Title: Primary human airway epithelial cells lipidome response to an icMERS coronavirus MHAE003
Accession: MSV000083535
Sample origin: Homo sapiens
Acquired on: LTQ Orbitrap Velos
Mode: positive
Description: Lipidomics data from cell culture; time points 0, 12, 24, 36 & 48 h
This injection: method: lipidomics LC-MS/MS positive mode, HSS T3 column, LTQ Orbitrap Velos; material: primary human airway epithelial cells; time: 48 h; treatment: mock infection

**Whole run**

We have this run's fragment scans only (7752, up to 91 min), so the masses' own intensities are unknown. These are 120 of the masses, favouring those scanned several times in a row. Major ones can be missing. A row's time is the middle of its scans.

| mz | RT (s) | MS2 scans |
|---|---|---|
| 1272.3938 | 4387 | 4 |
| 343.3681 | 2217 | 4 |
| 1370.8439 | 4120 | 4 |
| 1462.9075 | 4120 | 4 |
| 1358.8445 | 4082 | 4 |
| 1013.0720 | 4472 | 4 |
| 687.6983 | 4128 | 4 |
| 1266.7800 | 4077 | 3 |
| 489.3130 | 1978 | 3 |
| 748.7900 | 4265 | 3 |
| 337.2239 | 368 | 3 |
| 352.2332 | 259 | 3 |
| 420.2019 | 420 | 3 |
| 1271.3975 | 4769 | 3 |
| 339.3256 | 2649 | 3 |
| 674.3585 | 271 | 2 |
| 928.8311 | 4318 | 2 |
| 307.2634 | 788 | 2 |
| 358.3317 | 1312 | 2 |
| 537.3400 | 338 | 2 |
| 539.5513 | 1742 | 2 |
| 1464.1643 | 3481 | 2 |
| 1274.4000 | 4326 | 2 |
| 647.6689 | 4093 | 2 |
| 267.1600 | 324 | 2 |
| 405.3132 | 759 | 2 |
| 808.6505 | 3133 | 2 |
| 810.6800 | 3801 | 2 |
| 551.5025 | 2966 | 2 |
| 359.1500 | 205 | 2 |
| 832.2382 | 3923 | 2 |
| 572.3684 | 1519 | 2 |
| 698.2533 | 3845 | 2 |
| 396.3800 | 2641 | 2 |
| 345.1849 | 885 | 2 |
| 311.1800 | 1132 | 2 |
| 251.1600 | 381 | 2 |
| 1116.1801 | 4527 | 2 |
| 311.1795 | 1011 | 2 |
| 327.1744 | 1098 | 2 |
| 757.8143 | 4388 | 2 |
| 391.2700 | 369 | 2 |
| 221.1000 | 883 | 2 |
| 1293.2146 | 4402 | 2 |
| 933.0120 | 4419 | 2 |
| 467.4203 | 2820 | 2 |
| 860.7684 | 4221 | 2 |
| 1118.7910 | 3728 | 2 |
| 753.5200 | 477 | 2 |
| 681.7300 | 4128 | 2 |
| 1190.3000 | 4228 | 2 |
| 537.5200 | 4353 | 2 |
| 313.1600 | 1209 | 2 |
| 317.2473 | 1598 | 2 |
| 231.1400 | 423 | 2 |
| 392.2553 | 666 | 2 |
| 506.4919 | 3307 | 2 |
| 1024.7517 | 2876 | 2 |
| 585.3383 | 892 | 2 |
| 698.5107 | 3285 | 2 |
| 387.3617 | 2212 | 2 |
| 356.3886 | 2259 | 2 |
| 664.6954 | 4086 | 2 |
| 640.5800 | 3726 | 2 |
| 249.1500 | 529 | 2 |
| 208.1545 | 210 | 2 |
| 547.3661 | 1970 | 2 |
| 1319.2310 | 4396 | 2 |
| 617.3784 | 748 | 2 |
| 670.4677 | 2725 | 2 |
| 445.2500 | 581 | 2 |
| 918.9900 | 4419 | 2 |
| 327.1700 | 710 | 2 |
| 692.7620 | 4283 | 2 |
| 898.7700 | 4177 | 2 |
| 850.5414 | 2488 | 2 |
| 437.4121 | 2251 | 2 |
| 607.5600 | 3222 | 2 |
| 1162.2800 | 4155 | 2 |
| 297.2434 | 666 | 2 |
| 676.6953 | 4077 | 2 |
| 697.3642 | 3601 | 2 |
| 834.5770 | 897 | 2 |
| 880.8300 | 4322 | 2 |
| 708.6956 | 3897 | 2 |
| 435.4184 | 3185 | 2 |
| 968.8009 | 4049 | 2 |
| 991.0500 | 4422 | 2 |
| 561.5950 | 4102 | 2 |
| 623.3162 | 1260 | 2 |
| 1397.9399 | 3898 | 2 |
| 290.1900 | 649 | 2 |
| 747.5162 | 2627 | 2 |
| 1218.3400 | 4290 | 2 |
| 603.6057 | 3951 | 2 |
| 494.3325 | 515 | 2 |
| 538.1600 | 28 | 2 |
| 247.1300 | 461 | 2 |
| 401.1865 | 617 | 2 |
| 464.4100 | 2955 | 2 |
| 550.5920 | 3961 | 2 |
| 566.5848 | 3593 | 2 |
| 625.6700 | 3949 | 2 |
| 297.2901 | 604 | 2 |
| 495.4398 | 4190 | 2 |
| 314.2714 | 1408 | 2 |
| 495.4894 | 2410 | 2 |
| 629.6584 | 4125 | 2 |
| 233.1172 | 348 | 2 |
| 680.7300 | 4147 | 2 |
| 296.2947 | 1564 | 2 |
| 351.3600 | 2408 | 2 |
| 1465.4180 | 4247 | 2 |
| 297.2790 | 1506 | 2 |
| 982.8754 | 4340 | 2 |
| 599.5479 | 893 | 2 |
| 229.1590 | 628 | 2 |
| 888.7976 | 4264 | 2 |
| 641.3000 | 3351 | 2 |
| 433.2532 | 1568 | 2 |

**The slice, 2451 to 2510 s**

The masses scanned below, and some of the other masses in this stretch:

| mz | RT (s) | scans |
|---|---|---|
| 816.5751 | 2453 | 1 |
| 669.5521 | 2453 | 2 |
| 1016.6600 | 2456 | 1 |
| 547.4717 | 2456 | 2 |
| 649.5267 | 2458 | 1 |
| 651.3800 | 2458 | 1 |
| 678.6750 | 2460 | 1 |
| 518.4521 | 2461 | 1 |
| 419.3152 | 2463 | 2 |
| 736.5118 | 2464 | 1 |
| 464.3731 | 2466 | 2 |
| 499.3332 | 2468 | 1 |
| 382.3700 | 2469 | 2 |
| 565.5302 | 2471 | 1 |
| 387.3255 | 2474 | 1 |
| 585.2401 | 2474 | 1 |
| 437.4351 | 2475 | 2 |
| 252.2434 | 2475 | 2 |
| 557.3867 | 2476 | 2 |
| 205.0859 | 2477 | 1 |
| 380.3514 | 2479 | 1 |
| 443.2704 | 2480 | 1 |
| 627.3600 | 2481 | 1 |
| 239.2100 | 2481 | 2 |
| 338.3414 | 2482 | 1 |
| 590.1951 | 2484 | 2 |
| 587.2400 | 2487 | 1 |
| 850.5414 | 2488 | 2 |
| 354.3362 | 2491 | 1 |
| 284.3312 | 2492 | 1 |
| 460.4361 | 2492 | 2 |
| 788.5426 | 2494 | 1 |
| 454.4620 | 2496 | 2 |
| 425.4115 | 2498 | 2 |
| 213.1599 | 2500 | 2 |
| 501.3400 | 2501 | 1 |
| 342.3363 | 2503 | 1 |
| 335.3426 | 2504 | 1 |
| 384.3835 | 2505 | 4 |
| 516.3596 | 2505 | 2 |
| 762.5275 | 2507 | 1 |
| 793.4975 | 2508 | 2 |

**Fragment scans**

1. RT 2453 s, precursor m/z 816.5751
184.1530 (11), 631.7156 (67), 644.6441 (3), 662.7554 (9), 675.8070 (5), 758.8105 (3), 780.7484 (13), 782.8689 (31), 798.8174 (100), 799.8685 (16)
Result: Ion formula probably C44H83NO10P+. A better scan would help confirm this. Some main peaks are unassigned, so the spectrum may be mixed.

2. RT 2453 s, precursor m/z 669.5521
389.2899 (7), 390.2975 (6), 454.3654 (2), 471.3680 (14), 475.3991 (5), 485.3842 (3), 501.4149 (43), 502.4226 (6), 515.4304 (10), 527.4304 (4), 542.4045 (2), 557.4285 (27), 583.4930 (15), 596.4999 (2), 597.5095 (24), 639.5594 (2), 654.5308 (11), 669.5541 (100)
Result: Likely inorganic or metal-containing ion. A better scan would help confirm this. Estimated probability 0.77.

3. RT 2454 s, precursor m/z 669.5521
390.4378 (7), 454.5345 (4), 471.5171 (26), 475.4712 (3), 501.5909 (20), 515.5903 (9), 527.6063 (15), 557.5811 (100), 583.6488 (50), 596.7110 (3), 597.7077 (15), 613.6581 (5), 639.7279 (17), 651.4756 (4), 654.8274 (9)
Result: Likely inorganic or metal-containing ion. A better scan would help confirm this. Estimated probability 0.78.

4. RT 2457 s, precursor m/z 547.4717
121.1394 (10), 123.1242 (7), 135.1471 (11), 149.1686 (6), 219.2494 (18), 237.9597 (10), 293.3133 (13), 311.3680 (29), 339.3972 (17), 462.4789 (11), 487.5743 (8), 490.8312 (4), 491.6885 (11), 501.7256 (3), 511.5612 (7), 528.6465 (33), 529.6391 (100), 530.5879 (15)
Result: Composition C35H63O4+; not identified further. A better scan would help confirm this. Some main peaks are unassigned, so the spectrum may be mixed.

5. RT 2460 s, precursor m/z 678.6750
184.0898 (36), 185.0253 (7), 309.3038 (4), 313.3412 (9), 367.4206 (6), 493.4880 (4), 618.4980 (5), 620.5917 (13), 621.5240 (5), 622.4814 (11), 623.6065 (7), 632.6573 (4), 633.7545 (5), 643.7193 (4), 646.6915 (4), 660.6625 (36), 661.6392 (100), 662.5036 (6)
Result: Ion formula probably C44H88NO3+.

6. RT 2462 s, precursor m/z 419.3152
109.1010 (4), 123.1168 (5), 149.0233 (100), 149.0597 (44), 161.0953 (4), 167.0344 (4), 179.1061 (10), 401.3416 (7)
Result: Ion formula probably C26H43O4+. A better scan would help confirm this. Estimated probability 0.89.
Peak formulas, by exact mass:
  179.1061 C11H15O2+
  149.0597 C9H9O2+
  149.0233 C8H5O3+
  123.1168 C9H15+
  109.1010 C8H13+

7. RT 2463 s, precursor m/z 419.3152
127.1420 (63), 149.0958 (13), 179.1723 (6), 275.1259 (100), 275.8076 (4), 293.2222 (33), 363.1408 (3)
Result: Ion formula probably C26H43O4+. Some main peaks are unassigned, so the spectrum may be mixed.

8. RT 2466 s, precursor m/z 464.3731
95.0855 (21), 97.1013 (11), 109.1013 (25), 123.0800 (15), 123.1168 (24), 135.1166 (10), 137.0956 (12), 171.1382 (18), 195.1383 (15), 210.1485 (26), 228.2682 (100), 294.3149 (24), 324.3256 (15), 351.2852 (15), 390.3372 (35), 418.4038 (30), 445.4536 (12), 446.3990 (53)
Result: Ion formula probably C28H50NO4+. Estimated probability 0.81.
Peak formulas, by exact mass:
  390.3372 C25H44NO2+ loss of C3H6O2
  324.3256 C21H42NO+
  294.3149 C20H40N+
  228.2682 C15H34N+
  210.1485 C12H20NO2+
  195.1383 C12H19O2+
  171.1382 C10H19O2+
  137.0956 C9H13O+
  135.1166 C10H15+
  123.1168 C9H15+
  123.0800 C8H11O+
  109.1013 C8H13+
  97.1013 C7H13+
  95.0855 C7H11+

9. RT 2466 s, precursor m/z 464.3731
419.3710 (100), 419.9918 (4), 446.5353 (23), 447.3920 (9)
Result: Ion formula probably C28H50NO4+. A better scan would help confirm this. Some main peaks are unassigned, so the spectrum may be mixed.

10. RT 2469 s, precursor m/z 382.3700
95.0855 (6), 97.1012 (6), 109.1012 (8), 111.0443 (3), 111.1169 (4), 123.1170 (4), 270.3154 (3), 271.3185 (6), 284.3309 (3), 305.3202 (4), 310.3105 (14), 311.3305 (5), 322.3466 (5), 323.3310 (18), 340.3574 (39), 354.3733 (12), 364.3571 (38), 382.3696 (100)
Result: Fragments with one fitting formula: 123.1170 C9H15+, 111.1169 C8H15+, 109.1012 C8H13+, 97.1012 C7H13+, 95.0855 C7H11+. Formula: undetermined. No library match.

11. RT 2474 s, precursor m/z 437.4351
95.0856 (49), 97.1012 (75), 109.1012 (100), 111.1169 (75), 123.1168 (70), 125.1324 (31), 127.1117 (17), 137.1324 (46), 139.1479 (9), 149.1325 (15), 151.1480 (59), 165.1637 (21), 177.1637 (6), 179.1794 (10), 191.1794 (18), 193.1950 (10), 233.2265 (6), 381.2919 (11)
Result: Ion C29H57O2+, likely [M+H]+ of C29H56O2; structure open. Estimated probability 0.86.
Peak formulas, by exact mass:
  233.2265 C17H29+
  193.1950 C14H25+
  191.1794 C14H23+
  179.1794 C13H23+
  177.1637 C13H21+
  165.1637 C12H21+
  151.1480 C11H19+
  149.1325 C11H17+
  139.1479 C10H19+
  137.1324 C10H17+
  127.1117 C8H15O+
  125.1324 C9H17+
  123.1168 C9H15+
  111.1169 C8H15+
  109.1012 C8H13+
  97.1012 C7H13+
  95.0856 C7H11+

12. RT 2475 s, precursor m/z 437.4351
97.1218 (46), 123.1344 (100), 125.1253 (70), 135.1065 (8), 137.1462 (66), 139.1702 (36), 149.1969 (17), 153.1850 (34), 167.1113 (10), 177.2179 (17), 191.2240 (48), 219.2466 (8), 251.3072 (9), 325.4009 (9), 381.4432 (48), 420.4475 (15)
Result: Composition C29H57O2+; not identified further. A better scan would help confirm this. Some main peaks are unassigned, so the spectrum may be mixed.

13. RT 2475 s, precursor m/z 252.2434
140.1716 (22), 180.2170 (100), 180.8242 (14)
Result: Composition C15H30N3+; not identified further. A better scan would help confirm this. Some main peaks are unassigned, so the spectrum may be mixed.

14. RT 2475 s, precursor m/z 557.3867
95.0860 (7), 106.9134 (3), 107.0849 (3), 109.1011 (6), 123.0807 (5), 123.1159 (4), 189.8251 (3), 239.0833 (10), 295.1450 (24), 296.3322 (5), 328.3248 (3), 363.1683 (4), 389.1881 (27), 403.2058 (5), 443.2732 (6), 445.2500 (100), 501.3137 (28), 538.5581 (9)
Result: Fragments with one fitting formula: 109.1011 C8H13+, 95.0860 C7H11+. Formula: undetermined. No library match.

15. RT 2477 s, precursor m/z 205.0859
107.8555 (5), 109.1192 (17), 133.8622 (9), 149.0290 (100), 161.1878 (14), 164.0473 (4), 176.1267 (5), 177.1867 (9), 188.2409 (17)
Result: Ion formula probably C12H13O3+. A better scan would help confirm this. Some main peaks are unassigned, so the spectrum may be mixed.

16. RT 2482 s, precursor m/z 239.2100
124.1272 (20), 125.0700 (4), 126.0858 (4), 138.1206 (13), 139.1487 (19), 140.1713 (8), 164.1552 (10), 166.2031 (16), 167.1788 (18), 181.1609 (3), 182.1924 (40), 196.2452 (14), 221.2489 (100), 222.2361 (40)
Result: Composition C14H27N2O+; not identified further. A better scan would help confirm this. Some main peaks are unassigned, so the spectrum may be mixed.

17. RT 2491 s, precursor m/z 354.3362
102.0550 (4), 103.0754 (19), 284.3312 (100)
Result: Ion C22H44NO2+, likely [M+H]+ of C22H43NO2; structure open. Estimated probability 0.73.
Peak formulas, by exact mass:
  284.3312 C19H42N+ loss of C3H2O2
  103.0754 C5H11O2+

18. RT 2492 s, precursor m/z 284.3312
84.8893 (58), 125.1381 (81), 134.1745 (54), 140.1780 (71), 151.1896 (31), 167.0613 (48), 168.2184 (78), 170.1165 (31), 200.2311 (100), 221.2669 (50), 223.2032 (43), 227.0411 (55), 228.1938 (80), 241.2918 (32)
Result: Ion formula probably C19H42N+. Some main peaks are unassigned, so the spectrum may be mixed.

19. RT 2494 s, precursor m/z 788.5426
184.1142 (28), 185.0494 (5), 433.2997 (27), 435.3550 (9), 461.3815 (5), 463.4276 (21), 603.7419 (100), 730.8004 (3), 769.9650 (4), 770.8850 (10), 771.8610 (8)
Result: Ion formula probably C42H79NO10P+. A better scan would help confirm this. Some main peaks are unassigned, so the spectrum may be mixed.

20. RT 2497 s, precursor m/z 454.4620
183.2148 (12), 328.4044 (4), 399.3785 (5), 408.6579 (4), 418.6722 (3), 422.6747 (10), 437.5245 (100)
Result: Ion formula probably C29H60NO2+. Some main peaks are unassigned, so the spectrum may be mixed.

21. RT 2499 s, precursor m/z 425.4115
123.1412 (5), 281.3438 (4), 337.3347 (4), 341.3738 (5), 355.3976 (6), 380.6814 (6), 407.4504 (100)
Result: Ion formula probably C26H53N2O2+. Another ion of the same compound would help confirm this. Some main peaks are unassigned, so the spectrum may be mixed.

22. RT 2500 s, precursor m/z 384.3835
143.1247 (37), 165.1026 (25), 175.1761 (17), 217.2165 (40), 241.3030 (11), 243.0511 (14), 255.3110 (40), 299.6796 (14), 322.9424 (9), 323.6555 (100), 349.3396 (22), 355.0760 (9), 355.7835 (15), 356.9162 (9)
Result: Composition C24H50NO2+; not identified further. Some main peaks are unassigned, so the spectrum may be mixed.

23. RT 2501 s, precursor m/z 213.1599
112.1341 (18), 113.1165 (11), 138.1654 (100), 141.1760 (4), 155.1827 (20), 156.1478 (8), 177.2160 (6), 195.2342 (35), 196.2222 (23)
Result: Ion formula probably C11H21N2O2+. Some main peaks are unassigned, so the spectrum may be mixed.

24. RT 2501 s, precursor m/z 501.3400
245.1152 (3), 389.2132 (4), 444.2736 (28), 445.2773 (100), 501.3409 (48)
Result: Neutral losses: C4H8 to 445.2773. Ranked ion formulas (unconfirmed): C27H49O8+ 0.27. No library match.

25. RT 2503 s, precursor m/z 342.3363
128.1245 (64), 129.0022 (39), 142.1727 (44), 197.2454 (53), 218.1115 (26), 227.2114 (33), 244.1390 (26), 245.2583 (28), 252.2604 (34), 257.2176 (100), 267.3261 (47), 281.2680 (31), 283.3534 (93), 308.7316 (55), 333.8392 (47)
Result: Ion formula probably C21H44NO2+. Some main peaks are unassigned, so the spectrum may be mixed.

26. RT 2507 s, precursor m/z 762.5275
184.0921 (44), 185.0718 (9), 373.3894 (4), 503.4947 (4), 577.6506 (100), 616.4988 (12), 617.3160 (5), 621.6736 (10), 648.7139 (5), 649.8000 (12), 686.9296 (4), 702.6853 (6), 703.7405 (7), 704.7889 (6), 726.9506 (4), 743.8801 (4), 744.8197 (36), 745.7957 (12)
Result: Composition C40H77NO10P+; not identified further. A better scan would help confirm this. Some main peaks are unassigned, so the spectrum may be mixed.

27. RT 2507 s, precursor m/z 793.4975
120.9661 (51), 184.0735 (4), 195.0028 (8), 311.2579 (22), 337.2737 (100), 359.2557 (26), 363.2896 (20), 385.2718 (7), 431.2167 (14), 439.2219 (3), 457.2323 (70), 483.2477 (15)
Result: Ion formula probably C42H75NaO10P+.
Peak formulas, by exact mass:
  363.2896 C23H39O3+
  337.2737 C21H37O3+
  311.2579 C19H35O3+
  195.0028 C3H9NaO6P+

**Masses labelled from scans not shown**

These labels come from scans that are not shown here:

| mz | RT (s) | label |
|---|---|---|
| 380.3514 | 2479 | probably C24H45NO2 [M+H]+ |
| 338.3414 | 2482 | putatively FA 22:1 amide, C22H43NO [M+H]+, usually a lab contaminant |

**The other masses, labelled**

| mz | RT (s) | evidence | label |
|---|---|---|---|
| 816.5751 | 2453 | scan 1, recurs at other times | tentatively C44H83NO10P+ (the spectrum may be mixed) (perhaps background, or a peak's tail) |
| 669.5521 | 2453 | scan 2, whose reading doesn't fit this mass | unassigned |
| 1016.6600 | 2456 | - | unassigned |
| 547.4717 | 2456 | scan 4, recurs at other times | probably C35H63O4+ (the spectrum may be mixed) (perhaps background, or a peak's tail) |
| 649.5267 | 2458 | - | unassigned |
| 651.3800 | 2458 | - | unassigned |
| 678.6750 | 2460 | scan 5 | tentatively C44H88NO3+ |
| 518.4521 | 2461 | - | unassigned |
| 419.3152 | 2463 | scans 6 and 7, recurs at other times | tentatively C26H43O4+ (perhaps background, or a peak's tail) |
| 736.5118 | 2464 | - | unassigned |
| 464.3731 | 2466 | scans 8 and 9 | tentatively C28H50NO4+ |
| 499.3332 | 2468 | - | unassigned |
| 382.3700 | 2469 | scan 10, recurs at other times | unassigned (perhaps background, or a peak's tail) |
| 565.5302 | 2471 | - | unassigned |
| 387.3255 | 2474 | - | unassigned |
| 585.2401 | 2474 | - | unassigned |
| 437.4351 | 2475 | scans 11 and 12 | probably C29H56O2 [M+H]+ |
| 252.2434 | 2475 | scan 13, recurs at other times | probably C15H30N3+ (the spectrum may be mixed) (perhaps background, or a peak's tail) |
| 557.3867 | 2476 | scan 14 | unassigned |
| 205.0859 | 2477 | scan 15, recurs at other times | tentatively C12H13O3+ (the spectrum may be mixed) (perhaps background, or a peak's tail) |
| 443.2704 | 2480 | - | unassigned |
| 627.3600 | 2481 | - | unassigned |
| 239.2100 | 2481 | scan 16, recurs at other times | probably C14H27N2O+ (the spectrum may be mixed) (perhaps background, or a peak's tail) |
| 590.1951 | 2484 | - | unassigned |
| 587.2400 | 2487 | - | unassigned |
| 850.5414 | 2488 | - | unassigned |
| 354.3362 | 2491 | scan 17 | probably C22H43NO2 [M+H]+ |
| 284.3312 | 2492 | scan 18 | tentatively C19H42N+ (the spectrum may be mixed) |
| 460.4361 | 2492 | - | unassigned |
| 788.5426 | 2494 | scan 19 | tentatively C42H79NO10P+ (the spectrum may be mixed) |
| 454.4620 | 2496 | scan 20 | tentatively C29H60NO2+ (the spectrum may be mixed) |
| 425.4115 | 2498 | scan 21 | tentatively C26H53N2O2+ (the spectrum may be mixed) |
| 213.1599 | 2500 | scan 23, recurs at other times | tentatively C11H21N2O2+ (the spectrum may be mixed) (perhaps background, or a peak's tail) |
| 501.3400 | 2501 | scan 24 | unassigned |
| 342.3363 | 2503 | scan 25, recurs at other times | tentatively C21H44NO2+ (the spectrum may be mixed) (perhaps background, or a peak's tail) |
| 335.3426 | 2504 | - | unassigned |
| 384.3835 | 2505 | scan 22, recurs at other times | probably C24H50NO2+ (the spectrum may be mixed) (perhaps background, or a peak's tail) |
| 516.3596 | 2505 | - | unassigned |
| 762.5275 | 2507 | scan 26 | probably C40H77NO10P+ (the spectrum may be mixed) |
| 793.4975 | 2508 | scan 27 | tentatively C42H75NaO10P+ |